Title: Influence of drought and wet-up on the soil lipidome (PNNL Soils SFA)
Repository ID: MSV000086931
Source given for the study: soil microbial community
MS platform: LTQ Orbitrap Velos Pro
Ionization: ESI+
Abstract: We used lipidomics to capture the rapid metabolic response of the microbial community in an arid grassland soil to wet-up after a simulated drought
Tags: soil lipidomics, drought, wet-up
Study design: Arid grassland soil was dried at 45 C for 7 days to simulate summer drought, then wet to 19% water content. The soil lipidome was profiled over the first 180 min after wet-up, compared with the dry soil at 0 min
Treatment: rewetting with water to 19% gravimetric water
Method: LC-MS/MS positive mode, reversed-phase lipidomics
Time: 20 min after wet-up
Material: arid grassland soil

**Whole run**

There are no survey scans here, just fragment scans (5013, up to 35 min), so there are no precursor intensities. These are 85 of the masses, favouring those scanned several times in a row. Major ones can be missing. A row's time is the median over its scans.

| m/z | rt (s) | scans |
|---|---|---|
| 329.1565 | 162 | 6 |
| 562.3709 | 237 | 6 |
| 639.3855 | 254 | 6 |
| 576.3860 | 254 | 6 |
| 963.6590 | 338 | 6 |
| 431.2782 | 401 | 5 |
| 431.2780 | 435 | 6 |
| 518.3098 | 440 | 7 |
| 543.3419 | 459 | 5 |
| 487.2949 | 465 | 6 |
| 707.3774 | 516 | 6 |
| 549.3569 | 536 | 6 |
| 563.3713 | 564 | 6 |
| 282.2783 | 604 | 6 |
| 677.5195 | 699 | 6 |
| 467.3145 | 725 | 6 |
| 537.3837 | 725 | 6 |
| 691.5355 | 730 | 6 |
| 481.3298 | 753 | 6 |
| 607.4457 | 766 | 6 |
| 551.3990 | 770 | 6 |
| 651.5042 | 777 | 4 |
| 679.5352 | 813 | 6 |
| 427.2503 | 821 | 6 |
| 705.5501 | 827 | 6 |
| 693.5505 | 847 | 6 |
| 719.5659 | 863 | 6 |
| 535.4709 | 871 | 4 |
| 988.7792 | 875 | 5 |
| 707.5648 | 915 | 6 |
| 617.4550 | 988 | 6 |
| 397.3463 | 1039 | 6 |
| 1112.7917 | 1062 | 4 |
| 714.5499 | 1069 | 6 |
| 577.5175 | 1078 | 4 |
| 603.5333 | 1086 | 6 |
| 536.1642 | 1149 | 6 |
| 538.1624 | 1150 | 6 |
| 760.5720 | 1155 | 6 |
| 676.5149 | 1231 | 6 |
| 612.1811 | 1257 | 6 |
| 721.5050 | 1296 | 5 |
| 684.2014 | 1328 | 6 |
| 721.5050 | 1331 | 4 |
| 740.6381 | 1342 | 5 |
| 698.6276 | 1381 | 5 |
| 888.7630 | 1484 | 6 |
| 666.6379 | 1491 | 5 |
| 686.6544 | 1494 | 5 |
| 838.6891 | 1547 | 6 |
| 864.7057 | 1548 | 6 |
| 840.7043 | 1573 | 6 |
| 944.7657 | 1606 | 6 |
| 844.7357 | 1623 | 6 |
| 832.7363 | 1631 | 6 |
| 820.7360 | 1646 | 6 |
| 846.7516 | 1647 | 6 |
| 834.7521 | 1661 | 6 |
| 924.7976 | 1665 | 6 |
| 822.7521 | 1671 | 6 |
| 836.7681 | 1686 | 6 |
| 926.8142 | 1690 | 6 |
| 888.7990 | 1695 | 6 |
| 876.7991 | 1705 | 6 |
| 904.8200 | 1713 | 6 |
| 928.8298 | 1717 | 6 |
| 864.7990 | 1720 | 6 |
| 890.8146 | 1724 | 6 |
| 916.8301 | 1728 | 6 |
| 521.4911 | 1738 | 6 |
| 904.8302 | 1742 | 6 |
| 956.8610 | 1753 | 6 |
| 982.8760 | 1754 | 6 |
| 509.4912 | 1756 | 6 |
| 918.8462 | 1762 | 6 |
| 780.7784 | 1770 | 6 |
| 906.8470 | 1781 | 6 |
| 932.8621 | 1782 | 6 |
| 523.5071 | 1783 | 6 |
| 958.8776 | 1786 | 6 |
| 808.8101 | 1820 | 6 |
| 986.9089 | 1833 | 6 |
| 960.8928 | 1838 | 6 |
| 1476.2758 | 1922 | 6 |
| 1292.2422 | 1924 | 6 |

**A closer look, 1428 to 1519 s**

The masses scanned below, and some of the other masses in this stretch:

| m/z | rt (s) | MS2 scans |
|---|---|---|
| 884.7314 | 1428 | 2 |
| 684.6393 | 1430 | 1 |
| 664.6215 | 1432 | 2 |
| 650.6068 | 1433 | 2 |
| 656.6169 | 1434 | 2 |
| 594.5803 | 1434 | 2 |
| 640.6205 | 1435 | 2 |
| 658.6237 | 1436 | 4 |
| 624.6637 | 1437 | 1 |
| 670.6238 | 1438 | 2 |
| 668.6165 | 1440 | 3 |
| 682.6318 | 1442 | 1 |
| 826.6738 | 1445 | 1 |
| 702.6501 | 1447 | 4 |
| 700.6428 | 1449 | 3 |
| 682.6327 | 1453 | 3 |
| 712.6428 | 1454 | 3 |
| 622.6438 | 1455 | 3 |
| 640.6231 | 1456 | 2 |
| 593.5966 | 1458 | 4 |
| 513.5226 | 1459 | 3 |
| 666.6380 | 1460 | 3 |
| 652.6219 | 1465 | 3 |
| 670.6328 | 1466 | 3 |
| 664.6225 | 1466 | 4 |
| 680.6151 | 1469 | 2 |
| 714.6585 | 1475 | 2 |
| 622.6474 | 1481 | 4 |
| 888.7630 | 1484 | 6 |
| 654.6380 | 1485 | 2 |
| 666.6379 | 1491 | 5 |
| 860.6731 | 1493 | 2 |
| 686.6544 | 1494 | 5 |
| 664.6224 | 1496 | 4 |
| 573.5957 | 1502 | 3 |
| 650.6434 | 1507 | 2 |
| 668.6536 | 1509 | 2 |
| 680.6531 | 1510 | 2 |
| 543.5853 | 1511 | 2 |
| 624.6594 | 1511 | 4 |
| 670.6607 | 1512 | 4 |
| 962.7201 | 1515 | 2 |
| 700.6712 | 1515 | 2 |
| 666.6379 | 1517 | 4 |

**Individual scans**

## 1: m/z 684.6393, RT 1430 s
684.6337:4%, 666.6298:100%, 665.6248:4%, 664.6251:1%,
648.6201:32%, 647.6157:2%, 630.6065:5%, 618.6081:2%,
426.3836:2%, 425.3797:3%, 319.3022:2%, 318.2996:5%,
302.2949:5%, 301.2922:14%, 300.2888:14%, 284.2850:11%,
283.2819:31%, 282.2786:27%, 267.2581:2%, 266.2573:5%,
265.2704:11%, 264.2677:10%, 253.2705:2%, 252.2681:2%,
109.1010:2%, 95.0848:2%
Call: Composition C42H84NO5+; not identified further. The selected precursor is its M+2 isotope peak.

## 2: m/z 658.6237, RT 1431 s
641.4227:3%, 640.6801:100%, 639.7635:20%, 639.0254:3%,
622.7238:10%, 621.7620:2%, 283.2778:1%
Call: Composition C40H82NO5+; not identified further. The selected precursor is its M+2 isotope peak.

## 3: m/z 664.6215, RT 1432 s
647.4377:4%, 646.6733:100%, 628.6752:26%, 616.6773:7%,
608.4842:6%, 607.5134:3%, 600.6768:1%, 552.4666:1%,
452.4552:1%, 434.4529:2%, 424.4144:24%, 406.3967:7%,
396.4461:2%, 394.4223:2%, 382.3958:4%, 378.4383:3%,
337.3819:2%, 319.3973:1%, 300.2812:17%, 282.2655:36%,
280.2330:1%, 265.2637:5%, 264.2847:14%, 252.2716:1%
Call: Composition C42H82NO4+; not identified further. A better scan would help confirm this. Some main peaks are unassigned, so the spectrum may be mixed.

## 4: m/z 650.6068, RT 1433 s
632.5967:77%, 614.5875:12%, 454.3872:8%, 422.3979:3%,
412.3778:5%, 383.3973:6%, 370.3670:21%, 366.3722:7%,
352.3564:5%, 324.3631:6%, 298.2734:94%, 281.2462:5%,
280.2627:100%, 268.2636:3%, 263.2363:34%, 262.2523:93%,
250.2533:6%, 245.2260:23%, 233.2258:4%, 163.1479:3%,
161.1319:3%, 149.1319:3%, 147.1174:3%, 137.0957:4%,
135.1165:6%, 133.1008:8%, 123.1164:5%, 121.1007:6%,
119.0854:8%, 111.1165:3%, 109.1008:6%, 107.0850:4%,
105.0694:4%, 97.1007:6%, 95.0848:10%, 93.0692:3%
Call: Composition C41H80NO4+; not identified further. Likely class: Fatty Acyls.
Peak assignments: 95.0848 = C7H11+; 97.1007 = C7H13+; 107.0850 = C8H11+; 109.1008 = C8H13+; 119.0854 = C9H11+; 121.1007 = C9H13+; 123.1164 = C9H15+; 133.1008 = C10H13+; 135.1165 = C10H15+; 245.2260 = C18H29+; 250.2533 = C17H32N+; 262.2523 = C18H32N+; 263.2363 = C18H31O+; 280.2627 = C18H34NO+; 281.2462 = C18H33O2+; 298.2734 = C18H36NO2+; 324.3631 = C22H46N+; 352.3564 = C23H46NO+; 366.3722 = C24H48NO+; 370.3670 = C23H48NO2+; 412.3778 = C25H50NO3+; 454.3872 = C27H52NO4+ (C14H28 lost); 614.5875 = C41H76NO2+ (2 H2O lost); 632.5967 = C41H78NO3+ (H2O lost)

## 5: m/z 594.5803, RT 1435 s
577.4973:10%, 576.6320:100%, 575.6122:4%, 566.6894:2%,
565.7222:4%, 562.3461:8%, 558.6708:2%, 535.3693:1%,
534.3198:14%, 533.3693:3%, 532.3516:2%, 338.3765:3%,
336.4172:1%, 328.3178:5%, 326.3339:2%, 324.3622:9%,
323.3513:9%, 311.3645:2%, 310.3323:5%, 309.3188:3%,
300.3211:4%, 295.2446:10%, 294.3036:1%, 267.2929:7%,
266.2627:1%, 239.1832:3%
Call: Best ion formula, uncertain: C38H76NO3+.

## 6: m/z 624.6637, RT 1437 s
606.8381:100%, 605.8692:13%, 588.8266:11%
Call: Reads as inorganic or metal-containing ion. A better scan would help confirm this.

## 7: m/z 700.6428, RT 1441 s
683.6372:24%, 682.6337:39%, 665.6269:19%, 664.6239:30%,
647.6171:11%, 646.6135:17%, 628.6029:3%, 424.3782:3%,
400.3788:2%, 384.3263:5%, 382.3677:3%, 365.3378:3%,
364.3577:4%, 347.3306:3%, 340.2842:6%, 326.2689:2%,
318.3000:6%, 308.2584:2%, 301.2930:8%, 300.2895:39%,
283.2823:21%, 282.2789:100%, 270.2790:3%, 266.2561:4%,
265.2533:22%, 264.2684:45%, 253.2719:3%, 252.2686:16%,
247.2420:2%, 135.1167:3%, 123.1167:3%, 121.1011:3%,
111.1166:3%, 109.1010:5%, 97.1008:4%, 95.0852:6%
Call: Likely formula C42H85NO6 ([M+H]+, ion C42H86NO6+).
Peak assignments: 95.0852 = C7H11+; 109.1010 = C8H13+; 252.2686 = C17H34N+; 264.2684 = C18H34N+; 282.2789 = C18H36NO+; 300.2895 = C18H38NO2+; 318.3000 = C18H40NO3+; 340.2842 = C20H38NO3+; 364.3577 = C24H46NO+; 384.3263 = C26H42NO+; 646.6135 = C42H80NO3+ (3 H2O lost); 664.6239 = C42H82NO4+ (2 H2O lost); 682.6337 = C42H84NO5+ (H2O lost)

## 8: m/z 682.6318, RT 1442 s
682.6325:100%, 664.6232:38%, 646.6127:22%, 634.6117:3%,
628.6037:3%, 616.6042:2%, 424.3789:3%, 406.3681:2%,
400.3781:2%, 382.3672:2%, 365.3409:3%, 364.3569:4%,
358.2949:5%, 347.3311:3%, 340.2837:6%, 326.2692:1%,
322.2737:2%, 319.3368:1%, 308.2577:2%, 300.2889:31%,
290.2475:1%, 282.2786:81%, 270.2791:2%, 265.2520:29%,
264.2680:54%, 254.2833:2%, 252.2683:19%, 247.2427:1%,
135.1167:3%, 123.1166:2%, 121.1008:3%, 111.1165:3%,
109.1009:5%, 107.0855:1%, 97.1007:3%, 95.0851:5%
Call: Composition C42H84NO5+; not identified further.
Peak assignments: 95.0851 = C7H11+; 97.1007 = C7H13+; 109.1009 = C8H13+; 121.1008 = C9H13+; 135.1167 = C10H15+; 252.2683 = C17H34N+; 264.2680 = C18H34N+; 265.2520 = C18H33O+; 282.2786 = C18H36NO+; 300.2889 = C18H38NO2+; 340.2837 = C20H38NO3+; 358.2949 = C20H40NO4+; 364.3569 = C24H46NO+; 365.3409 = C24H45O2+; 424.3789 = C26H50NO3+; 634.6117 = C41H80NO3+ (CH4O2 lost); 646.6127 = C42H80NO3+ (2 H2O lost); 664.6232 = C42H82NO4+ (H2O lost); 682.6325 = precursor

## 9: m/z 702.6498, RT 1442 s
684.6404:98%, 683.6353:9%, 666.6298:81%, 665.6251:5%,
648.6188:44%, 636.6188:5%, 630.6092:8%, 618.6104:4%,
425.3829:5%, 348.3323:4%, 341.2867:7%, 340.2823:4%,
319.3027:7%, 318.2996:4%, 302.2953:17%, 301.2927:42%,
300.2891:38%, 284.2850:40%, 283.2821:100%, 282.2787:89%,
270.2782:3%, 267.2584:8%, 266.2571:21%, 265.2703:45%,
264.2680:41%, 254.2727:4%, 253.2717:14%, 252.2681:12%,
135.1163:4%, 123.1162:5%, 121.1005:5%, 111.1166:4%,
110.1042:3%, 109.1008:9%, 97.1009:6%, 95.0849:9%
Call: Composition C42H86NO6+; not identified further. The selected precursor is its M+2 isotope peak.

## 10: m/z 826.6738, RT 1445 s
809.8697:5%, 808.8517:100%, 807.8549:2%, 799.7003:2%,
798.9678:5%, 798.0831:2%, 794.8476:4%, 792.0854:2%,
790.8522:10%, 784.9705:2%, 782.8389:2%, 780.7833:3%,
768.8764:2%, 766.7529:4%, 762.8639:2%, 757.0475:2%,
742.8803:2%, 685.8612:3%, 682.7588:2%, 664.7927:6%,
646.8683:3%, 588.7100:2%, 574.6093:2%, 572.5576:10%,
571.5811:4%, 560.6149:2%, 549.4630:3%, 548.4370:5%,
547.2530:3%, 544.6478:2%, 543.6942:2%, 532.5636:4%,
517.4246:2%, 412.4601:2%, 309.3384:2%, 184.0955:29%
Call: Best ion formula, uncertain: C48H92NO9+.

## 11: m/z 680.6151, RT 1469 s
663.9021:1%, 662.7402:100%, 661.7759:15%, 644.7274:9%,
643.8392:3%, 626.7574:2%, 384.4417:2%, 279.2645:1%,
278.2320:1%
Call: Reads as inorganic or metal-containing ion.

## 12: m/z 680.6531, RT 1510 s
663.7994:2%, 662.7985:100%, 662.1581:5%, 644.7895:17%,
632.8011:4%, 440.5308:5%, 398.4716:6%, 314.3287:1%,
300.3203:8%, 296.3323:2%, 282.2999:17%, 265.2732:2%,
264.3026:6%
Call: Composition C43H86NO4+; not identified further. A better scan would help confirm this. Some main peaks are unassigned, so the spectrum may be mixed.

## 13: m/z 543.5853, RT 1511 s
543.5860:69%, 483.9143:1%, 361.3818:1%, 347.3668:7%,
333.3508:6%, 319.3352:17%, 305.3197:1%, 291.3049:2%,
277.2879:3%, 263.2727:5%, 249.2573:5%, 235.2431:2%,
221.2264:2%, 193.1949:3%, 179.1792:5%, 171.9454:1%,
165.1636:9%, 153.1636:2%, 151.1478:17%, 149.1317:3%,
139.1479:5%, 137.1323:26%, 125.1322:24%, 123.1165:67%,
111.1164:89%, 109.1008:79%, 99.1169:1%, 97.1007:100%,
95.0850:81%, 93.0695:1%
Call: Best ion formula, uncertain: C39H75+.
Peak assignments: 95.0850 = C7H11+; 97.1007 = C7H13+; 109.1008 = C8H13+; 111.1164 = C8H15+; 123.1165 = C9H15+; 125.1322 = C9H17+; 137.1323 = C10H17+; 139.1479 = C10H19+; 151.1478 = C11H19+; 165.1636 = C12H21+; 179.1792 = C13H23+; 249.2573 = C18H33+; 263.2727 = C19H35+; 319.3352 = C23H43+; 333.3508 = C24H45+; 347.3668 = C25H47+ (C14H28 lost); 543.5860 = precursor

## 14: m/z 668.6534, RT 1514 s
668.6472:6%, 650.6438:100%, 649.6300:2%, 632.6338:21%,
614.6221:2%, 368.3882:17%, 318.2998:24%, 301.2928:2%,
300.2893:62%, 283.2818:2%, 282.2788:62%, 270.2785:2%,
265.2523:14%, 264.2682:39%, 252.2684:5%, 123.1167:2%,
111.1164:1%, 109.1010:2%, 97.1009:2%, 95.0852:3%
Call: Probably Cer 42:0;O3, C42H85NO4, as [M+H]+.
Peak assignments: 252.2684 = C17H34N+; 264.2682 = C18H34N+; 265.2523 = C18H33O+; 282.2788 = C18H36NO+; 300.2893 = C18H38NO2+; 318.2998 = C18H40NO3+; 368.3882 = C24H50NO+; 632.6338 = C42H82NO2+ (2 H2O lost); 650.6438 = C42H84NO3+ (H2O lost); 668.6472 = precursor

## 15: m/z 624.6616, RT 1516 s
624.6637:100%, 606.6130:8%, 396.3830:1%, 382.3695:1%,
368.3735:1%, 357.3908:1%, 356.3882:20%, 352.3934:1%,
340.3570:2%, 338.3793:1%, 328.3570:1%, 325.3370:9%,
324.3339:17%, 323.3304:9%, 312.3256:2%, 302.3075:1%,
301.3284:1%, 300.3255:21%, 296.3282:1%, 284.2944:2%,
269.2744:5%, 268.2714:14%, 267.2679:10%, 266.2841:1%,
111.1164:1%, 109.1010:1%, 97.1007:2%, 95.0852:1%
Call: Best ion formula, uncertain: C41H86NO2+. A better scan would help confirm this.
Peak assignments: 97.1007 = C7H13+; 111.1164 = C8H15+; 266.2841 = C18H36N+; 267.2679 = C18H35O+; 284.2944 = C18H38NO+; 300.3255 = C19H42NO+; 312.3256 = C20H42NO+; 323.3304 = C22H43O+; 328.3570 = C21H46NO+; 340.3570 = C22H46NO+; 352.3934 = C24H50N+; 356.3882 = C23H50NO+; 624.6637 = precursor

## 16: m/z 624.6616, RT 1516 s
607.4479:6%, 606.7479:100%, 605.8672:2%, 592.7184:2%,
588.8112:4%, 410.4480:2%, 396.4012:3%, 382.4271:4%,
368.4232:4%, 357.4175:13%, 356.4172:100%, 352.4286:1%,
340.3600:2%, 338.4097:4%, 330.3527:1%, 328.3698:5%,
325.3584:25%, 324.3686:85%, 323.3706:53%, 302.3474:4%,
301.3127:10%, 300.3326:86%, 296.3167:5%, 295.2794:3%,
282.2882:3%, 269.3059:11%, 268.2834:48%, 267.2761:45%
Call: Best ion formula, uncertain: C41H86NO2+. A better scan would help confirm this. Some main peaks are unassigned, so the spectrum may be mixed.

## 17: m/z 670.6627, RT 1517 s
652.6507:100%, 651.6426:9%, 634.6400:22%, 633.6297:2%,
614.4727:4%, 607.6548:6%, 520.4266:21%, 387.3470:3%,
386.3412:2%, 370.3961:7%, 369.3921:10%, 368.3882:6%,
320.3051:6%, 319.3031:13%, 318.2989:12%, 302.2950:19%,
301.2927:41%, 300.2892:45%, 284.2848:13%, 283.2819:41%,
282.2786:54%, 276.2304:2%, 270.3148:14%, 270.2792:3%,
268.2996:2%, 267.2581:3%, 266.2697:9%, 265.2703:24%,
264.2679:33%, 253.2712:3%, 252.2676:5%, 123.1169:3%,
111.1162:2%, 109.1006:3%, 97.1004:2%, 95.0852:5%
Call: Losses from the precursor: H2O to 652.6507, 2 H2O to 634.6400. Low-mass fragments fit 95.0852 C7H11+.

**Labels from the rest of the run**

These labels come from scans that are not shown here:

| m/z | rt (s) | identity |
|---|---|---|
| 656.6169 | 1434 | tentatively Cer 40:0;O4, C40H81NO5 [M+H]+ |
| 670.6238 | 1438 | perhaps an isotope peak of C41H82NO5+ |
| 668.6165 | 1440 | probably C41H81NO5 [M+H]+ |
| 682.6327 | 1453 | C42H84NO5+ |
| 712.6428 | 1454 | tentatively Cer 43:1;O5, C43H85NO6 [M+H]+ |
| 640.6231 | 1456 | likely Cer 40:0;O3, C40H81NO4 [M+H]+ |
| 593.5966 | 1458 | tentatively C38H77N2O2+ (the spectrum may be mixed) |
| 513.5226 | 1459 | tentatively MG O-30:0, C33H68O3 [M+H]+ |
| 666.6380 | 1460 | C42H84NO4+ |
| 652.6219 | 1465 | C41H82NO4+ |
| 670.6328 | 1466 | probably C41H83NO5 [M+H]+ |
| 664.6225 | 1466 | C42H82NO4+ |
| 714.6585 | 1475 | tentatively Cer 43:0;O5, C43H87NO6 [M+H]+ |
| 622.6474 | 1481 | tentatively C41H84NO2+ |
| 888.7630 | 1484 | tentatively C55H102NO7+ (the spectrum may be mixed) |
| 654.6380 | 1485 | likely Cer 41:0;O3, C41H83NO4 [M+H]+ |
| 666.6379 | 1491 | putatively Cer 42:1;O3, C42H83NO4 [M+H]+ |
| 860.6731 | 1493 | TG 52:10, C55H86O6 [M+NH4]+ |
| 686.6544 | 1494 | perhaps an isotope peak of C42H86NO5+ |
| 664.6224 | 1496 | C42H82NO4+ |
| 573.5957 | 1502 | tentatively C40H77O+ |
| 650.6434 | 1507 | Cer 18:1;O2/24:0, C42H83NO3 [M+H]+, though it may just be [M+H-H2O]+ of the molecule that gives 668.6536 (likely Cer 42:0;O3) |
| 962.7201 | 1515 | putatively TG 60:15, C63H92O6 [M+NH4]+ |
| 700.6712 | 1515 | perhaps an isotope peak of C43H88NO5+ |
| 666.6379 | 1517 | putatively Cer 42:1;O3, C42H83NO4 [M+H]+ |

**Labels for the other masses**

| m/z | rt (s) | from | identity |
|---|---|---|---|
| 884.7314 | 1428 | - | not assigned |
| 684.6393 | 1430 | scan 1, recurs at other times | perhaps an isotope peak of C42H84NO5+ (perhaps background, or a peak's tail) |
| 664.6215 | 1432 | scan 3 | probably C42H82NO4+ (the spectrum may be mixed) |
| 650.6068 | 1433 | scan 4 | C41H80NO4+ |
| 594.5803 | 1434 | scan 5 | tentatively C38H76NO3+ |
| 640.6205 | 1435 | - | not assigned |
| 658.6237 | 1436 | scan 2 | perhaps an isotope peak of C40H82NO5+ |
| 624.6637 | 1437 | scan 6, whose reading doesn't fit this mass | not assigned |
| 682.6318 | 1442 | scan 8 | C42H84NO5+ |
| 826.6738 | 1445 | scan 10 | tentatively C48H92NO9+ |
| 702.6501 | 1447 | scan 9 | perhaps an isotope peak of C42H86NO6+ |
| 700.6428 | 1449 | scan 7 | probably C42H85NO6 [M+H]+ |
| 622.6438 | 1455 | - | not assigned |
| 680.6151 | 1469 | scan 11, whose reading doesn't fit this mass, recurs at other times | not assigned (perhaps background, or a peak's tail) |
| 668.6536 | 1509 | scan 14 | likely Cer 42:0;O3, C42H85NO4 [M+H]+ |
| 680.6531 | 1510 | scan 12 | probably C43H86NO4+ (the spectrum may be mixed) |
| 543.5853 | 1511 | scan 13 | tentatively C39H75+ |
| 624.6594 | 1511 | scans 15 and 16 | tentatively C41H86NO2+ |
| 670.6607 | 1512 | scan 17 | not assigned |